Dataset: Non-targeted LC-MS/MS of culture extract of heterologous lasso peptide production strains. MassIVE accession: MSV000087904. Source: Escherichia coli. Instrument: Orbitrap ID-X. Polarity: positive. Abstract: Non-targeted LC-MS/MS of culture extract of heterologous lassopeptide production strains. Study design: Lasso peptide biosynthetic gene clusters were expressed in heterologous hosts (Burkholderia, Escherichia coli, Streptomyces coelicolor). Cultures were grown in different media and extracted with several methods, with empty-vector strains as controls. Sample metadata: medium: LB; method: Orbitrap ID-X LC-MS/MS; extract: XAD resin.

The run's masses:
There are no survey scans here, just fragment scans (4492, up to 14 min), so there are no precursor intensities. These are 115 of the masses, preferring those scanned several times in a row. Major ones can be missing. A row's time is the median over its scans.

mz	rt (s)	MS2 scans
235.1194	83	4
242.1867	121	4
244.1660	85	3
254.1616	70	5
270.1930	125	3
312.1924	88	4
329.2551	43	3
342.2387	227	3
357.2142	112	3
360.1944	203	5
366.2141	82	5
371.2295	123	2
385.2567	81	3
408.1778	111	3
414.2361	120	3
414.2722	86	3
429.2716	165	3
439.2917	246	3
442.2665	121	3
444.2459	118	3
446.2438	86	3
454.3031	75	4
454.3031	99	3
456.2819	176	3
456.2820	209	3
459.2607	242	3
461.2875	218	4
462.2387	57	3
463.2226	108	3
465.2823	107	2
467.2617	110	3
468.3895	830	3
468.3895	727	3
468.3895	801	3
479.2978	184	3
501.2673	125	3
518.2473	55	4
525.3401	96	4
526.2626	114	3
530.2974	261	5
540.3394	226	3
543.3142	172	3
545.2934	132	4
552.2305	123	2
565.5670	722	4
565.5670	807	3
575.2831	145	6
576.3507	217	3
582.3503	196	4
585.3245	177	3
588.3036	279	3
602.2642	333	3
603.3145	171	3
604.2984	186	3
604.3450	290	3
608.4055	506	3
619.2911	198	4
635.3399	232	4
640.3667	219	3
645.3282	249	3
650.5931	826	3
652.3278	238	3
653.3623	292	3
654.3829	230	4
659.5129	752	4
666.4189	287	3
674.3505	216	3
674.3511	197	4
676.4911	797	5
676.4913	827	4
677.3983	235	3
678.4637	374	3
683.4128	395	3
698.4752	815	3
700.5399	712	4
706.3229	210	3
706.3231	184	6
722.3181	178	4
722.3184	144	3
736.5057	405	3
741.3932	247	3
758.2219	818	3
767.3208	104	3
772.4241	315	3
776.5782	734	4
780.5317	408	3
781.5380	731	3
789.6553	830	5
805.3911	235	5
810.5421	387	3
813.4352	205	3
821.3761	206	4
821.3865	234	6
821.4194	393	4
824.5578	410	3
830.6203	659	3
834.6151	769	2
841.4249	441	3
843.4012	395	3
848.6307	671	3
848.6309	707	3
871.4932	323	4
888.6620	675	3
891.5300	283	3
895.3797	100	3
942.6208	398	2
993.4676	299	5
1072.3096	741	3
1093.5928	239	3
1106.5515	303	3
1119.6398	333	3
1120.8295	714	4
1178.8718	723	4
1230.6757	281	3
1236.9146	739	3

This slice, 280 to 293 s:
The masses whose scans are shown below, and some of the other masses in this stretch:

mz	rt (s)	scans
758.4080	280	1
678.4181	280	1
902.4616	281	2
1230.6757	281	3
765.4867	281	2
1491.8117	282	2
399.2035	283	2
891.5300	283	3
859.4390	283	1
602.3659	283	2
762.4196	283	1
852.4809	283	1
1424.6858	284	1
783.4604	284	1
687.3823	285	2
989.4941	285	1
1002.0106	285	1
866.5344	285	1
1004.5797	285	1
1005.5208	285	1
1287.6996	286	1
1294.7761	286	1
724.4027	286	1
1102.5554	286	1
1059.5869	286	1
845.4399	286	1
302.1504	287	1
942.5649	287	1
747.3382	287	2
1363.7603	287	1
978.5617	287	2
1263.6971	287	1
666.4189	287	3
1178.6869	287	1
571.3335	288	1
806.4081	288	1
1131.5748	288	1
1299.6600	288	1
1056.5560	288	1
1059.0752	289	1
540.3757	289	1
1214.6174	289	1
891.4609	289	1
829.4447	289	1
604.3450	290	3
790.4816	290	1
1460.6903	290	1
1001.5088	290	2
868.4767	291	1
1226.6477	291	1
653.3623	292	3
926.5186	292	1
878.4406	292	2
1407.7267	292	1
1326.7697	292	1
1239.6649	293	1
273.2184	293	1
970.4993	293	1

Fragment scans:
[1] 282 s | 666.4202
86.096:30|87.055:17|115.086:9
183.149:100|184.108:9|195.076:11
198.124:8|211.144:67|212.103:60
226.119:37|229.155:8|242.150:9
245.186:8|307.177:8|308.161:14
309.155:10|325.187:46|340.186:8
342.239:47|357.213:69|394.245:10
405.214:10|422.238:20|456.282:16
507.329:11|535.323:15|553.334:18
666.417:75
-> Likely formula C32H55N7O8 ([M+H]+, ion C32H56N7O8+). A better scan would help confirm this.

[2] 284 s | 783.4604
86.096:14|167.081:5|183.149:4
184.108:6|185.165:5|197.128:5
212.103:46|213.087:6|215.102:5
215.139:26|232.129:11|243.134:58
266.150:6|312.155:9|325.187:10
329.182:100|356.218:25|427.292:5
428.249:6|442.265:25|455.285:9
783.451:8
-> Small ions: 167.081 C8H11N2O2+, 86.096 C5H12N+. No formula scored well. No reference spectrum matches.

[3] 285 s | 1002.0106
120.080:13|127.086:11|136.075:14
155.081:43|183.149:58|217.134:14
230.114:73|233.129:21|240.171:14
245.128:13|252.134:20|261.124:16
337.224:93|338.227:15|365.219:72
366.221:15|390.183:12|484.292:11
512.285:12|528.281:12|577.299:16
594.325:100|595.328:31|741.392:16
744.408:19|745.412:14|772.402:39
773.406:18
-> Small ions: 155.081 C7H11N2O2+, 120.080 C8H10N+. No formula scored well. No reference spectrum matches.

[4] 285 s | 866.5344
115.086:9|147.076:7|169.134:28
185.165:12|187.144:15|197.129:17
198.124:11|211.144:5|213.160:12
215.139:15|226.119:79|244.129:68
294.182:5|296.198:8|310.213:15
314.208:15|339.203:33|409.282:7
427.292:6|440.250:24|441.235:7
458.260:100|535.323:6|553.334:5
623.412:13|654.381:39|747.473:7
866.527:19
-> Small ions: 169.134 C9H17N2O+, 147.076 C5H11N2O3+, 115.086 C5H11N2O+. No formula scored well. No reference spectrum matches.

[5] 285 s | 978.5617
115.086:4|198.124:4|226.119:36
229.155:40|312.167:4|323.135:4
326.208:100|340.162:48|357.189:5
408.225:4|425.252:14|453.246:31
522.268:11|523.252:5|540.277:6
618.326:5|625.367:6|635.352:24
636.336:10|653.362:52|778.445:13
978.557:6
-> Assigned product ions: 229.155 C11H21N2O3+, 226.119 C10H16N3O3+. Likely formula C45H75N11O13 ([M+H]+, ion C45H76N11O13+).

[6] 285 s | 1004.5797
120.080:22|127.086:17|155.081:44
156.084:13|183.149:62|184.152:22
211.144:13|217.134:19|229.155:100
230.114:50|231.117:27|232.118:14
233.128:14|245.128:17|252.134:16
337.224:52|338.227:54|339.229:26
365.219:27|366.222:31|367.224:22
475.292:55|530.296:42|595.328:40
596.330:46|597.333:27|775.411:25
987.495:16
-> Small ions: 127.086 C6H11N2O+, 120.080 C8H10N+. No formula scored well. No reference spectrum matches.

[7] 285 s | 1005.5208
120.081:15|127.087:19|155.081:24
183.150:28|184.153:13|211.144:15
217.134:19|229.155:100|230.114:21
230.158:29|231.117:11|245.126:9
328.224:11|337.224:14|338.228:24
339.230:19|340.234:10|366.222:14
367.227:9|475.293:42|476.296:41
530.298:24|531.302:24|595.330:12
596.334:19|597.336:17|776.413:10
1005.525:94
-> Fragments: 338.228 C14H32N3O6+, 229.155 C11H21N2O3+, 183.150 C10H19N2O+, 155.081 C7H11N2O2+. Tentative composition C53H69N10O10+.

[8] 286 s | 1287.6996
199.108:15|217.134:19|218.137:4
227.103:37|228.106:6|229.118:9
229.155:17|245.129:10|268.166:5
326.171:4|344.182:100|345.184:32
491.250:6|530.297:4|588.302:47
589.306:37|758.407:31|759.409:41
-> Tentative composition C56H104N12NaO16S2+. This ion alone may not settle the call.

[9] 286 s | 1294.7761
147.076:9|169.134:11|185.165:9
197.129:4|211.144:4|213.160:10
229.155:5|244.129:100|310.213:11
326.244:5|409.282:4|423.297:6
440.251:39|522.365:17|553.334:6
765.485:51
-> Small ions: 169.134 C9H17N2O+, 147.076 C5H11N2O3+. No formula scored well. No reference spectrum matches.

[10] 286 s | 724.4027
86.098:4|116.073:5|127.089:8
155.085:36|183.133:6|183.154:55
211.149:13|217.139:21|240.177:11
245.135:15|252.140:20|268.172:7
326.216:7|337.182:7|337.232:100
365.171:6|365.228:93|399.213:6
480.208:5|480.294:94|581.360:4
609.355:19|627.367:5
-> Likely formula C37H53N7O8 ([M+H]+, ion C37H54N7O8+). A better scan would help confirm this.
Structure candidates for C37H53N7O8 [M+H]+, most likely first:
  CCC(C)C(NC(=O)C1CCCN1C(=O)CNC(=O)C1CCCN1C(=O)C(Cc1ccccc1)NC(=O)C1CCCN1)C(=O)N1CCCC1C(=O)O (in silico), p=11%
  none of these, p=89%

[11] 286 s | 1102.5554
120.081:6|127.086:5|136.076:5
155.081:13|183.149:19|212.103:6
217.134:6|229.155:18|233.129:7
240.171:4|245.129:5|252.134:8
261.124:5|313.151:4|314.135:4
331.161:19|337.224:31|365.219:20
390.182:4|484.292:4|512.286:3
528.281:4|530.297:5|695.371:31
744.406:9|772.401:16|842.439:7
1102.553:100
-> Small ions: 155.081 C7H11N2O2+, 136.076 C8H10NO+, 127.086 C6H11N2O+, 120.081 C8H10N+. No formula scored well. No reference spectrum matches.

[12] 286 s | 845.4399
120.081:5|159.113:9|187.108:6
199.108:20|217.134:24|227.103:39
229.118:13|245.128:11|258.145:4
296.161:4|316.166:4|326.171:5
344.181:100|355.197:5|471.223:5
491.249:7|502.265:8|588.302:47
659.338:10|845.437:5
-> Fragment formulas: 344.181 C15H26N3O6+, 227.103 C10H15N2O4+, 217.134 C13H17N2O+, 199.108 C9H15N2O3+. Likely formula C40H60N8O12 ([M+H]+, ion C40H61N8O12+).
Structure candidates for C40H60N8O12 [M+H]+, most likely first:
  CC(NC(=O)C(NC(=O)C(N)CO)C(C)C)C(=O)N1CCCC1C(=O)NC(Cc1ccccc1)C(=O)N1CCCC1C(=O)NC(CCC(=O)O)C(=O)NC(C(=O)O)C(C)C (in silico), p=12%
  none of these, p=88%

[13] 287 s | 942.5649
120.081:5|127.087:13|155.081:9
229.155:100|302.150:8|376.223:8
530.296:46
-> Small ions: 155.081 C7H11N2O2+, 127.087 C6H11N2O+. No formula scored well. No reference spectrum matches.

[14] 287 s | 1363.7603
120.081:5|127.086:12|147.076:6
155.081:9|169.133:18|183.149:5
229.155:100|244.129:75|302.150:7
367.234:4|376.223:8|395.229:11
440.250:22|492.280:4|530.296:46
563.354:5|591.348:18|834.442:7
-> Small ions: 169.133 C9H17N2O+, 155.081 C7H11N2O2+, 147.076 C5H11N2O3+, 127.086 C6H11N2O+. No formula scored well. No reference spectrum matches.

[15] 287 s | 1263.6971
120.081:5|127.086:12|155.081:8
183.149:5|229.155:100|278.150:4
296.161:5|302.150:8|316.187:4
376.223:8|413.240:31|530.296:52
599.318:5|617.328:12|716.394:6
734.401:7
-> Small ions: 155.081 C7H11N2O2+, 127.086 C6H11N2O+. No formula scored well. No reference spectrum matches.

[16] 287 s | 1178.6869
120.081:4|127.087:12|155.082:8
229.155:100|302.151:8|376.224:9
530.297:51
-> Small ions: 155.082 C7H11N2O2+, 127.087 C6H11N2O+. No formula scored well. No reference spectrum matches.

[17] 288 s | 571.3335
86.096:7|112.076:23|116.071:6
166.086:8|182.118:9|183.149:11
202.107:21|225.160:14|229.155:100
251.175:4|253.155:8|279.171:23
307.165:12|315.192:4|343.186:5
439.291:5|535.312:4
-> Small ions: 116.071 C5H10NO2+, 112.076 C6H10NO+, 86.096 C5H12N+. Candidate ion formulas, none certain: C27H47N4O9+, score 0.36. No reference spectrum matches.

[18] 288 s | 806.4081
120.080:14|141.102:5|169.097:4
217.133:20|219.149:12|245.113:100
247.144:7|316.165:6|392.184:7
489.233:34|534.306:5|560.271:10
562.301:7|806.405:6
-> Fragments: 245.113 C10H17N2O5+, 217.133 C13H17N2O+. Tentatively CC(NC(=O)C(NC(=O)C(N)Cc1ccccc1)C(C)C)C(=O)N1CCCC1C(=O)NC(Cc1ccccc1)C(=O)N1CCCC1C(=O)NC(CCC(=O)O)C(=O)O or a related isomer (C41H55N7O10, [M+H]+).

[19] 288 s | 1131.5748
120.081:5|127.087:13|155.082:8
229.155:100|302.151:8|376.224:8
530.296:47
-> Small ions: 155.082 C7H11N2O2+, 127.087 C6H11N2O+. No formula scored well. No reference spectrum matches.

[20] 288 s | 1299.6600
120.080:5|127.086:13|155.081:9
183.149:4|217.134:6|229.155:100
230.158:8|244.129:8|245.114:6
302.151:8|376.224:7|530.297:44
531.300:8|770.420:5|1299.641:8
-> Small ions: 155.081 C7H11N2O2+, 127.086 C6H11N2O+, 120.080 C8H10N+. No formula scored well. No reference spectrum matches.

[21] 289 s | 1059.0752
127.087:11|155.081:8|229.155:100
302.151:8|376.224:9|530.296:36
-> Small ions: 155.081 C7H11N2O2+, 127.087 C6H11N2O+. No formula scored well. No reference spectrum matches.

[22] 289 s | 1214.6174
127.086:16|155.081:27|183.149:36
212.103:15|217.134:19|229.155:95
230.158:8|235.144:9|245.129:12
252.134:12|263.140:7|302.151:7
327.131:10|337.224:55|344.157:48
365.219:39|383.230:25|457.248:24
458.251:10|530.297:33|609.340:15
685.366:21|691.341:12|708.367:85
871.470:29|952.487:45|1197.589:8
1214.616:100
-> Fragment formulas: 337.224 C17H29N4O3+, 229.155 C11H21N2O3+, 183.149 C10H19N2O+. Tentative composition C53H88N11O21+.

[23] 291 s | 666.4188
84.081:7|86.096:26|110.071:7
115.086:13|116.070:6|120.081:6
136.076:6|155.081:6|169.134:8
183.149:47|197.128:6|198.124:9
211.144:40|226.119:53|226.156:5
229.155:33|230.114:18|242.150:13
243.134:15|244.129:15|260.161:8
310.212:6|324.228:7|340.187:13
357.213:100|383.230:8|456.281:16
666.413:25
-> Assigned product ions: 357.213 C16H29N4O5+, 226.119 C10H16N3O3+, 183.149 C10H19N2O+. Likely formula C32H55N7O8 ([M+H]+, ion C32H56N7O8+).

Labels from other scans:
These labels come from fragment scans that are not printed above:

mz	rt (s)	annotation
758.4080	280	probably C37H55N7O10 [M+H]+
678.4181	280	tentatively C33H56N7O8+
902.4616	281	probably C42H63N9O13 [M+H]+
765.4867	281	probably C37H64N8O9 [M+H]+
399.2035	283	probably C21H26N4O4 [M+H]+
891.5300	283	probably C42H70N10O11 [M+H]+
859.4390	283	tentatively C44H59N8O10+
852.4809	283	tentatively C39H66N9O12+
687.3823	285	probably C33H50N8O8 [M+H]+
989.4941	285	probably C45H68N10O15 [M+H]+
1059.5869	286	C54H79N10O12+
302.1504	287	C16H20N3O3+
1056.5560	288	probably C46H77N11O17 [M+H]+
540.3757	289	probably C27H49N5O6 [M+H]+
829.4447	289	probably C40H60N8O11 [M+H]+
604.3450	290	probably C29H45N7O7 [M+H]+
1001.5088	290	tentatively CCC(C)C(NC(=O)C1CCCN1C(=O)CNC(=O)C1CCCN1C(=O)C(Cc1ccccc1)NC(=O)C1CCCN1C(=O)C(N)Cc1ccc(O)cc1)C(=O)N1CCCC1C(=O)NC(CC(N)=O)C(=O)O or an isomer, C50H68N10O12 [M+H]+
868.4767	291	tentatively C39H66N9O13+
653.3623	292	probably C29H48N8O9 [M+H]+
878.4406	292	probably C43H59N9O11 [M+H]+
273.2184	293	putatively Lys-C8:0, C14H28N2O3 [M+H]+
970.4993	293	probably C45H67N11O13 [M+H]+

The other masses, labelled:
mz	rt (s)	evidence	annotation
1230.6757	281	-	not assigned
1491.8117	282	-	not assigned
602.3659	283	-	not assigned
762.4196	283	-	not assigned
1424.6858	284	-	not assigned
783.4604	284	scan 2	not assigned
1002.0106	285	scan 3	not assigned
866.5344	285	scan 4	not assigned
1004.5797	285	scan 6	not assigned
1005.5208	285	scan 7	tentatively C53H69N10O10+
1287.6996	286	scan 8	tentatively C56H104N12NaO16S2+
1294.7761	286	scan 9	not assigned
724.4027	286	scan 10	probably C37H53N7O8 [M+H]+
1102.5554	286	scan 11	not assigned
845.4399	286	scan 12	probably C40H60N8O12 [M+H]+
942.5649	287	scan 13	not assigned
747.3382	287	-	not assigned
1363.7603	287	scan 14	not assigned
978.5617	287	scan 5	probably C45H75N11O13 [M+H]+
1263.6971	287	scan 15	not assigned
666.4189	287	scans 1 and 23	probably C32H55N7O8 [M+H]+
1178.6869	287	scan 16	not assigned
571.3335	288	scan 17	not assigned
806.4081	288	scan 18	tentatively CC(NC(=O)C(NC(=O)C(N)Cc1ccccc1)C(C)C)C(=O)N1CCCC1C(=O)NC(Cc1ccccc1)C(=O)N1CCCC1C(=O)NC(CCC(=O)O)C(=O)O or an isomer, C41H55N7O10 [M+H]+
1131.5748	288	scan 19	not assigned
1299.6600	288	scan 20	not assigned
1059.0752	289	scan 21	not assigned
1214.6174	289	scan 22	tentatively C53H88N11O21+
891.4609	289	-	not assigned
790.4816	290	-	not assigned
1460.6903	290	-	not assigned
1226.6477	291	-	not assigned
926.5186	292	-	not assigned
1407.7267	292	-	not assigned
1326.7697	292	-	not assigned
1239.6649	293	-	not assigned